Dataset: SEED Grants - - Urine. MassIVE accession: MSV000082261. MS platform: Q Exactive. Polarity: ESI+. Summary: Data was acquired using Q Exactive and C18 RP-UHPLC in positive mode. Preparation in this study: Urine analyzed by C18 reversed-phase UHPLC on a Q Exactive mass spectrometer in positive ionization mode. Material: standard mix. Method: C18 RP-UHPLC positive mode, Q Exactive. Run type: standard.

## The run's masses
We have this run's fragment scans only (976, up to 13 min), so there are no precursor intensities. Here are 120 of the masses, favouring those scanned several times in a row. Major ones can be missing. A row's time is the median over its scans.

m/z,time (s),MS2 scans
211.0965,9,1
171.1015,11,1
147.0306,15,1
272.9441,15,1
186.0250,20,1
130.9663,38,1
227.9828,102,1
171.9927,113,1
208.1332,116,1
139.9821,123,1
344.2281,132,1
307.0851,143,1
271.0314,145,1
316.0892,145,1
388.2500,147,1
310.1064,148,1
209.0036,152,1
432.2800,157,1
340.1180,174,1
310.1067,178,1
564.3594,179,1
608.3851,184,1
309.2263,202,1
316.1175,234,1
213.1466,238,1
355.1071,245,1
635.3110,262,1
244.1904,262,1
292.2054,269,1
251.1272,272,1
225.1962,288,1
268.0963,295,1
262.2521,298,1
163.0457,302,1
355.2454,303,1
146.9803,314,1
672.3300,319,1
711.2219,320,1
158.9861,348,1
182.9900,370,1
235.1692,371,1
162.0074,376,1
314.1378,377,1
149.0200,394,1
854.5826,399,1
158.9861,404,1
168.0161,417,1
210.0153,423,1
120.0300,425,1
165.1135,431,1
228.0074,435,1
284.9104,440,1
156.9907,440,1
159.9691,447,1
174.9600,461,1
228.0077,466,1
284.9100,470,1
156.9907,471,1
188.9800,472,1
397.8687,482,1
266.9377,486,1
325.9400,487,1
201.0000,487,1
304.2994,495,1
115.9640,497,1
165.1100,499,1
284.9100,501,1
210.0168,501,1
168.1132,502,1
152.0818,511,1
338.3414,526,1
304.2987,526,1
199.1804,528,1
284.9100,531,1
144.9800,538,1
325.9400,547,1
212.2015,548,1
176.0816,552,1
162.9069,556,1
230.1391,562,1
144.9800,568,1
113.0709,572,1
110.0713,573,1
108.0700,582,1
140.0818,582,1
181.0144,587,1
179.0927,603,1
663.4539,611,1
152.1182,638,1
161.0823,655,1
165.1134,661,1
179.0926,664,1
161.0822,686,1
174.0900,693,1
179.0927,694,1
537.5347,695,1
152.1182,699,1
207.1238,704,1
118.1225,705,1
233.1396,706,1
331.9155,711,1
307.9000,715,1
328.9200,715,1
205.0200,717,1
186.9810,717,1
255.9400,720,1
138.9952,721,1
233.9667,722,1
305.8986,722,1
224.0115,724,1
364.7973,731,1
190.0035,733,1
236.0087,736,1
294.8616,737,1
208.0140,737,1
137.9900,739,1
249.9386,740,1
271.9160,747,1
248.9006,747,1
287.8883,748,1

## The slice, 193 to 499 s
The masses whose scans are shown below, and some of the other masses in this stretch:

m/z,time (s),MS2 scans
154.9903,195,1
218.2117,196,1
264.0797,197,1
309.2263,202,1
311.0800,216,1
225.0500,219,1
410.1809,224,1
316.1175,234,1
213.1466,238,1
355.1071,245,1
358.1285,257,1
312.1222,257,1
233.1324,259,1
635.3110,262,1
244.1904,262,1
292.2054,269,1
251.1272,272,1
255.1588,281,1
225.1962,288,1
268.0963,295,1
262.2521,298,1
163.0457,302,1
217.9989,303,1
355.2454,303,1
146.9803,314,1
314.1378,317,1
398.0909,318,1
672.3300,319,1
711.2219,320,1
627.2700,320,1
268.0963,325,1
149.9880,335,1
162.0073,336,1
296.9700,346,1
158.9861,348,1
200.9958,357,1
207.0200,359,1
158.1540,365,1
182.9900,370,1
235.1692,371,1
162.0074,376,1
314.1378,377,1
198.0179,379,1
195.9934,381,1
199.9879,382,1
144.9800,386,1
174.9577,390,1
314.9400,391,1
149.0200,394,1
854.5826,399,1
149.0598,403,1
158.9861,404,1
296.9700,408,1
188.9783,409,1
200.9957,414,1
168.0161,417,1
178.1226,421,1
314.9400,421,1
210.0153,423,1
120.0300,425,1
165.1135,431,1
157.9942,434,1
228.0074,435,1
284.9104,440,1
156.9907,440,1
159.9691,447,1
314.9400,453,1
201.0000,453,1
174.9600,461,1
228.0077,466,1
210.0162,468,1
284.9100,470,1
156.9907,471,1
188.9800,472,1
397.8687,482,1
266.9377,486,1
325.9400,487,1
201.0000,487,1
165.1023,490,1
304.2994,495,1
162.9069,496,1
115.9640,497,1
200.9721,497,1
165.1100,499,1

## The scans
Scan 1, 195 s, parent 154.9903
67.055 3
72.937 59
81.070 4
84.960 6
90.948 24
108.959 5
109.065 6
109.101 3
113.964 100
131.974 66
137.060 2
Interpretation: Reads as inorganic or metal-containing ion. Estimated probability 0.80.

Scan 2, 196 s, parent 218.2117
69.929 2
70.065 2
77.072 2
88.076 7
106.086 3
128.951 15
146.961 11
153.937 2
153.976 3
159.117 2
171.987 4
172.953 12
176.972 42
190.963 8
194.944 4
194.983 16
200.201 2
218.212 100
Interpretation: Composition C12H28NO2+; not identified further. A better scan would help confirm this.

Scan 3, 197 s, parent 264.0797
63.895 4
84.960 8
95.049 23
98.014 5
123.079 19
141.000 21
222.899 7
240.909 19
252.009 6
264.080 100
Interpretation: Best ion formula, uncertain: C12H14N3O2S+. Estimated probability 0.53.
Chance of each structure for C12H13N3O2S [M+H]+:
N-(4,6-dimethylpyrimidin-2-yl)benzenesulfonamide, Cc1cc(C)nc(NS(=O)(=O)c2ccccc2)n1, p=0.22
N,N-bis(2-cyanoethyl)benzenesulfonamide, N#CCCN(CCC#N)S(=O)(=O)c1ccccc1, p=0.10
something else, p=0.68
Peak formulas, by exact mass:
264.080 = precursor
141.000 = C6H5O2S+
123.079 = C6H9N3+•
95.049 = C6H7O+

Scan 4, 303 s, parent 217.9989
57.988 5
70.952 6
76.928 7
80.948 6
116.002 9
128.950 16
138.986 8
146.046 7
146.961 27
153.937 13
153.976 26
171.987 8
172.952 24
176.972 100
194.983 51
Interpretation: Reads as inorganic or metal-containing ion. Estimated probability 0.80.

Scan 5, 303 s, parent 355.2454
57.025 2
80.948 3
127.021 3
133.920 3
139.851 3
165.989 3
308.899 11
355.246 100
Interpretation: Composition C18H36NaO5+; not identified further. Another ion of the same compound would help confirm this.

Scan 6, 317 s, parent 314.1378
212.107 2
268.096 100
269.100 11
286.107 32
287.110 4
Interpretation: [M+H]+ of C18H19NO4, probably Coumarin 314, CCOC(=O)c1cc2cc3c4c(c2oc1=O)CCCN4CCC3. Estimated probability 0.89. Class: Coumarins and derivatives.
Chance of each structure for C18H19NO4 [M+H]+:
Coumarin 314, CCOC(=O)c1cc2cc3c4c(c2oc1=O)CCCN4CCC3, p=0.89
something else, p=0.11
Peak formulas, by exact mass:
286.107 = C16H16NO4+
268.096 = C16H14NO3+

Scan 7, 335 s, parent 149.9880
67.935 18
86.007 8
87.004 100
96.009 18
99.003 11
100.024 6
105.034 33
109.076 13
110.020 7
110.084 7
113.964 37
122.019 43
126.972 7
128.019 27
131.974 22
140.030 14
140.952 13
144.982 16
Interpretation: No formula scored well. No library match.

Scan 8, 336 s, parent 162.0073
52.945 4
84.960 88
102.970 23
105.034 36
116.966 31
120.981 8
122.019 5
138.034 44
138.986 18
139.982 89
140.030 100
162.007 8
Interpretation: Reads as inorganic or metal-containing ion. Estimated probability 0.80.

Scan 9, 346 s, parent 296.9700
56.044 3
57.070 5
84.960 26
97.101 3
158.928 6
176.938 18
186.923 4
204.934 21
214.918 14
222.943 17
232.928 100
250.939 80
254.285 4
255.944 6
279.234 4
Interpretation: Reads as inorganic or metal-containing ion. Estimated probability 0.80.

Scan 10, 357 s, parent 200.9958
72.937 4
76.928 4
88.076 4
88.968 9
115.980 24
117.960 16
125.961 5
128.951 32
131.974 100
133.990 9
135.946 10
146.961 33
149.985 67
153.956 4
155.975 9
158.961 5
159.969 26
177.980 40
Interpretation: Reads as inorganic or metal-containing ion. Estimated probability 0.80.

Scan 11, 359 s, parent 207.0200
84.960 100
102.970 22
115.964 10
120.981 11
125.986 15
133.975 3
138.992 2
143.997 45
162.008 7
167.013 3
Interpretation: Reads as calcium adduct ion (CaC8H9NO3+). Estimated probability 0.66.

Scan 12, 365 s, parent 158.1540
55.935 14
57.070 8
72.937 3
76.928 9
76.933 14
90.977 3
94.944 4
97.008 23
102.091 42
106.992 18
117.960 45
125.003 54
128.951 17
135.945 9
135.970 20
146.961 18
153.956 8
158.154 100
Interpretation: Ion C9H20NO+, likely [M+H]+ of C9H19NO; structure open. Some main peaks are unassigned, so the spectrum may be mixed.

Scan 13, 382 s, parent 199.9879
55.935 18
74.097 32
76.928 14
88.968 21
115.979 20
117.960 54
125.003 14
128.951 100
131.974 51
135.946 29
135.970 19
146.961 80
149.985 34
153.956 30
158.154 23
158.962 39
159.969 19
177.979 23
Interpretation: Reads as inorganic or metal-containing ion. Estimated probability 0.80.

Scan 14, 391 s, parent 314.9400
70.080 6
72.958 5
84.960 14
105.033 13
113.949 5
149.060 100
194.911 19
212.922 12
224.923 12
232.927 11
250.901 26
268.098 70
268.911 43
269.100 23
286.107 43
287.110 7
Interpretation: Reads as inorganic or metal-containing ion. Estimated probability 0.80.

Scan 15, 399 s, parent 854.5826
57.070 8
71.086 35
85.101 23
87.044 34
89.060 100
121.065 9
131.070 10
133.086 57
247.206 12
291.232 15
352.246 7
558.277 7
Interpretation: Tentatively CCCCCCCCCc1ccc(OCCOCCOCCOCCOCCOCCOCCOCCOCCOCCOCCOCCOCCOCCO)cc1 or a related isomer (C43H80O15, [M+NH4]+). Estimated probability 0.52.
Chance of each structure for C43H80O15 [M+NH4]+:
CCCCCCCCCc1ccc(OCCOCCOCCOCCOCCOCCOCCOCCOCCOCCOCCOCCOCCOCCO)cc1, p=0.33
CCC(C)CCC(CC)c1ccc(OCCOCCOCCOCCOCCOCCOCCOCCOCCOCCOCCOCCOCCOCCO)cc1, p=0.06
CCCCCCC(C)(C)c1ccc(OCCOCCOCCOCCOCCOCCOCCOCCOCCOCCOCCOCCOCCOCCO)cc1, p=0.04
something else, p=0.57
Peak formulas, by exact mass:
558.277 = C23H44NO14+
291.232 = C19H31O2+
247.206 = C17H27O+
133.086 = C6H13O3+
131.070 = C6H11O3+
121.065 = C8H9O+
89.060 = C4H9O2+
87.044 = C4H7O2+
85.101 = C6H13+
71.086 = C5H11+
57.070 = C4H9+

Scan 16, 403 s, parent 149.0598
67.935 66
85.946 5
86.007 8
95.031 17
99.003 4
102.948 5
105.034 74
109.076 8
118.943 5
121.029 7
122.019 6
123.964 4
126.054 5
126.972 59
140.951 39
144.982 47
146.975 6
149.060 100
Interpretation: Composition C9H9O2+; not identified further. A better scan would help confirm this.

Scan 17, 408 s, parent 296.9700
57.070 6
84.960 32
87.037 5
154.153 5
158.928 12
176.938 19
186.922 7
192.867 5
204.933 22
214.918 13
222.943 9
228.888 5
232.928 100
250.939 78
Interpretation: Reads as inorganic or metal-containing ion. Estimated probability 0.80.

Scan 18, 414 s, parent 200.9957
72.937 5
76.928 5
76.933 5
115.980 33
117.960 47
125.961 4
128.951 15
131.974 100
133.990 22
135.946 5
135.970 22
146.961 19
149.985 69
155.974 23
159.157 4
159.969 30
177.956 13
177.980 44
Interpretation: Reads as inorganic or metal-containing ion. Estimated probability 0.80.

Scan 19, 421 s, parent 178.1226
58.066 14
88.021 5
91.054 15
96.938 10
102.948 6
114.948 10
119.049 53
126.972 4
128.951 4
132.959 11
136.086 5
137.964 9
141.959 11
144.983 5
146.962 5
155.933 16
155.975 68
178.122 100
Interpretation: Best ion formula, uncertain: C11H16NO+. The call may need more than this one scan.

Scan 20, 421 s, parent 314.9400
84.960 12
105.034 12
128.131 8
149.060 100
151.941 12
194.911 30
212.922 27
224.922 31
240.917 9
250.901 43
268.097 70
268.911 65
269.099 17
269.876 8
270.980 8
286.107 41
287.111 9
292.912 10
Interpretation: Reads as inorganic or metal-containing ion. Estimated probability 0.80.

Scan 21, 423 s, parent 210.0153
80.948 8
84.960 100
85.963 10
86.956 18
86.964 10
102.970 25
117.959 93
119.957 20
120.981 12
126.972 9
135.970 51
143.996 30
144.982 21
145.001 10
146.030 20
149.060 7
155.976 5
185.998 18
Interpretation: Reads as inorganic or metal-containing ion. Estimated probability 0.80.

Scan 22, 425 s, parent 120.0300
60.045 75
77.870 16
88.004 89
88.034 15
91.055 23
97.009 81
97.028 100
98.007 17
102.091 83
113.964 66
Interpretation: Losses from the precursor: CH4O to 88.004. No formula scored well. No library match.

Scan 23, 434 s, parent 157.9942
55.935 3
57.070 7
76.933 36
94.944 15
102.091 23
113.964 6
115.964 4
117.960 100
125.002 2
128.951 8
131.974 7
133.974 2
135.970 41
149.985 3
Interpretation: Reads as inorganic or metal-containing ion. Estimated probability 0.80.

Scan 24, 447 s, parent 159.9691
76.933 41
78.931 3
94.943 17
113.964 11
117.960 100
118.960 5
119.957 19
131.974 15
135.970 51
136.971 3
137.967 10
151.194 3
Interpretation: Reads as inorganic or metal-containing ion. Estimated probability 0.80.

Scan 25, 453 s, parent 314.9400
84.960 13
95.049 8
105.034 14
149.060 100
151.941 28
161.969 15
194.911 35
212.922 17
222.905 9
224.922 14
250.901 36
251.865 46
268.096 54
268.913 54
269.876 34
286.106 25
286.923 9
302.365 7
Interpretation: Reads as inorganic or metal-containing ion. Estimated probability 0.80.

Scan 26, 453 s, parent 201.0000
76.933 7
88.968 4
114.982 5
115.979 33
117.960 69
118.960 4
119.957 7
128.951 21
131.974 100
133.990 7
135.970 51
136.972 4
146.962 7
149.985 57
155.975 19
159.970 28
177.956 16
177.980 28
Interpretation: Reads as inorganic or metal-containing ion. Estimated probability 0.80.

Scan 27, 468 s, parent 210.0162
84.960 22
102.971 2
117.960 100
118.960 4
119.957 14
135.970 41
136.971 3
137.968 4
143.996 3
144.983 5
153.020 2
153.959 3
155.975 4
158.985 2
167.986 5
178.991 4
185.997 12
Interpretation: Reads as inorganic or metal-containing ion. Estimated probability 0.80.

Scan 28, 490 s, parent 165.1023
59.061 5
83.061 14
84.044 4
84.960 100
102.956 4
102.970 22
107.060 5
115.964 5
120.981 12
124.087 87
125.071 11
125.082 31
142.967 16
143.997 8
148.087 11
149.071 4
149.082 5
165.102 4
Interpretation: Best ion formula, uncertain: C9H13N2O+. The call may need more than this one scan. Some main peaks are unassigned, so the spectrum may be mixed.

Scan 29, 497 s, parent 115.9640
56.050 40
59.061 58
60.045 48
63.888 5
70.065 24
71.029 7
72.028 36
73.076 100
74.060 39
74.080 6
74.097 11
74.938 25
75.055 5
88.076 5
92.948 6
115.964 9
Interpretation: No formula scored well. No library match.

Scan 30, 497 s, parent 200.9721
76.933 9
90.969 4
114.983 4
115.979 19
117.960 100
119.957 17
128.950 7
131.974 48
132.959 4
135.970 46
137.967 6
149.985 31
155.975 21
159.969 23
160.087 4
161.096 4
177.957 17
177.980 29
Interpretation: Reads as inorganic or metal-containing ion. Estimated probability 0.80.

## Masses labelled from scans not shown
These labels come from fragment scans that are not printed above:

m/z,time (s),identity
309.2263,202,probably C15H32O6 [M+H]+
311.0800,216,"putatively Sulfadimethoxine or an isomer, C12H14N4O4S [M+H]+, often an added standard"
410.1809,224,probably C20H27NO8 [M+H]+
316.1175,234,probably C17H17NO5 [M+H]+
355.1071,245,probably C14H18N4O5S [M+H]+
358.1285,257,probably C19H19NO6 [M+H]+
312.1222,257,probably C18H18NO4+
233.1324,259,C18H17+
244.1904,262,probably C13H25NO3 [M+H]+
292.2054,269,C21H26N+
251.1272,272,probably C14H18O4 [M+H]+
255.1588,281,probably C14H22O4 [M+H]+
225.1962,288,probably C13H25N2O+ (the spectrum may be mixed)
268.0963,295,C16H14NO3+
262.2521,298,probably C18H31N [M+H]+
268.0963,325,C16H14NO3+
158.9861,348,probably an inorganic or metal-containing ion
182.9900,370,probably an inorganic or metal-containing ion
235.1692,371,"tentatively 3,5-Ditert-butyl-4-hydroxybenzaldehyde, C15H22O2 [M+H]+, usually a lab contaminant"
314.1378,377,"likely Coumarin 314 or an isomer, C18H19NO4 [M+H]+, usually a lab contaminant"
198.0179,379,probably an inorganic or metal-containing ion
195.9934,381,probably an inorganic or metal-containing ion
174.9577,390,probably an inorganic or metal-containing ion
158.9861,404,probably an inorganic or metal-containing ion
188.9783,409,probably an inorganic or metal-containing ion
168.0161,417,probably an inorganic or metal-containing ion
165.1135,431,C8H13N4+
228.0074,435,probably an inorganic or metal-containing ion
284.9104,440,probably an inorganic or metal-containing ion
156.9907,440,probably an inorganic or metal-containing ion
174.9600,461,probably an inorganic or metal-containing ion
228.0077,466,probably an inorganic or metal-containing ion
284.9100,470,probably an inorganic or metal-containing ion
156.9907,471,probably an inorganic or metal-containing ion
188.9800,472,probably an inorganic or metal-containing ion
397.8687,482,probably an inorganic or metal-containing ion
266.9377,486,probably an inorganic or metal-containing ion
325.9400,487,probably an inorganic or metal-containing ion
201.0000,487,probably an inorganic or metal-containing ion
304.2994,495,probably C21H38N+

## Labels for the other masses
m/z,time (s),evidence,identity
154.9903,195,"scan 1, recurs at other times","probably an inorganic or metal-containing ion (perhaps background, or a peak's tail)"
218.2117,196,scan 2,probably C12H28NO2+
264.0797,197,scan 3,tentatively C12H14N3O2S+
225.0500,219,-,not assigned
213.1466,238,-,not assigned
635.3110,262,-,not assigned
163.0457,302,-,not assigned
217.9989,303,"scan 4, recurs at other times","probably an inorganic or metal-containing ion (perhaps background, or a peak's tail)"
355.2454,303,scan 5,probably C18H36NaO5+
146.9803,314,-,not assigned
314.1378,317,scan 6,"likely Coumarin 314, C18H19NO4 [M+H]+, usually a lab contaminant"
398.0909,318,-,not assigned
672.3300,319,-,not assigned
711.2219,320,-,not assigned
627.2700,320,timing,"probably [2M+H]+ of the molecule that gives 314.1378 (likely Coumarin 314), usually a lab contaminant"
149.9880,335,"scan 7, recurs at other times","not assigned (perhaps background, or a peak's tail)"
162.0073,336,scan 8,probably an inorganic or metal-containing ion
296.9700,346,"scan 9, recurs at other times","probably an inorganic or metal-containing ion (perhaps background, or a peak's tail)"
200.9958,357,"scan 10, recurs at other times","probably an inorganic or metal-containing ion (perhaps background, or a peak's tail)"
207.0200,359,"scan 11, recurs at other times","probably a calcium adduct ion (perhaps background, or a peak's tail)"
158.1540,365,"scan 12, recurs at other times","probably C9H19NO [M+H]+ (the spectrum may be mixed) (perhaps background, or a peak's tail)"
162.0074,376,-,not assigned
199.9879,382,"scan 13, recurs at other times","probably an inorganic or metal-containing ion (perhaps background, or a peak's tail)"
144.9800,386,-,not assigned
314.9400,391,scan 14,probably an inorganic or metal-containing ion
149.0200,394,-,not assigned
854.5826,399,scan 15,"tentatively CCCCCCCCCc1ccc(OCCOCCOCCOCCOCCOCCOCCOCCOCCOCCOCCOCCOCCOCCO)cc1 or an isomer, C43H80O15 [M+NH4]+, usually a lab contaminant"
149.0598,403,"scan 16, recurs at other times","probably C9H9O2+ (perhaps background, or a peak's tail)"
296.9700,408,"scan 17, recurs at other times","probably an inorganic or metal-containing ion (perhaps background, or a peak's tail)"
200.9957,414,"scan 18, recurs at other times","probably an inorganic or metal-containing ion (perhaps background, or a peak's tail)"
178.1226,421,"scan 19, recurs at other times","tentatively C11H16NO+ (perhaps background, or a peak's tail)"
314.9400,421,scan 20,probably an inorganic or metal-containing ion
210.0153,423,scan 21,probably an inorganic or metal-containing ion
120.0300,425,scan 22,not assigned
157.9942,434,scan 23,probably an inorganic or metal-containing ion
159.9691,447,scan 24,probably an inorganic or metal-containing ion
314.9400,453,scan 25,probably an inorganic or metal-containing ion
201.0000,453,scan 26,probably an inorganic or metal-containing ion
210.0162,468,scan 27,probably an inorganic or metal-containing ion
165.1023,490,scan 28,tentatively C9H13N2O+ (the spectrum may be mixed)
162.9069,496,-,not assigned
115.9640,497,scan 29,not assigned
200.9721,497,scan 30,probably an inorganic or metal-containing ion
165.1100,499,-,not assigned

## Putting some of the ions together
- At 317 s, 2 masses probably come from one molecule, likely Coumarin 314 (C18H19NO4), usually a lab contaminant: 314.1378 [M+H]+ and 627.2700 [2M+H]+.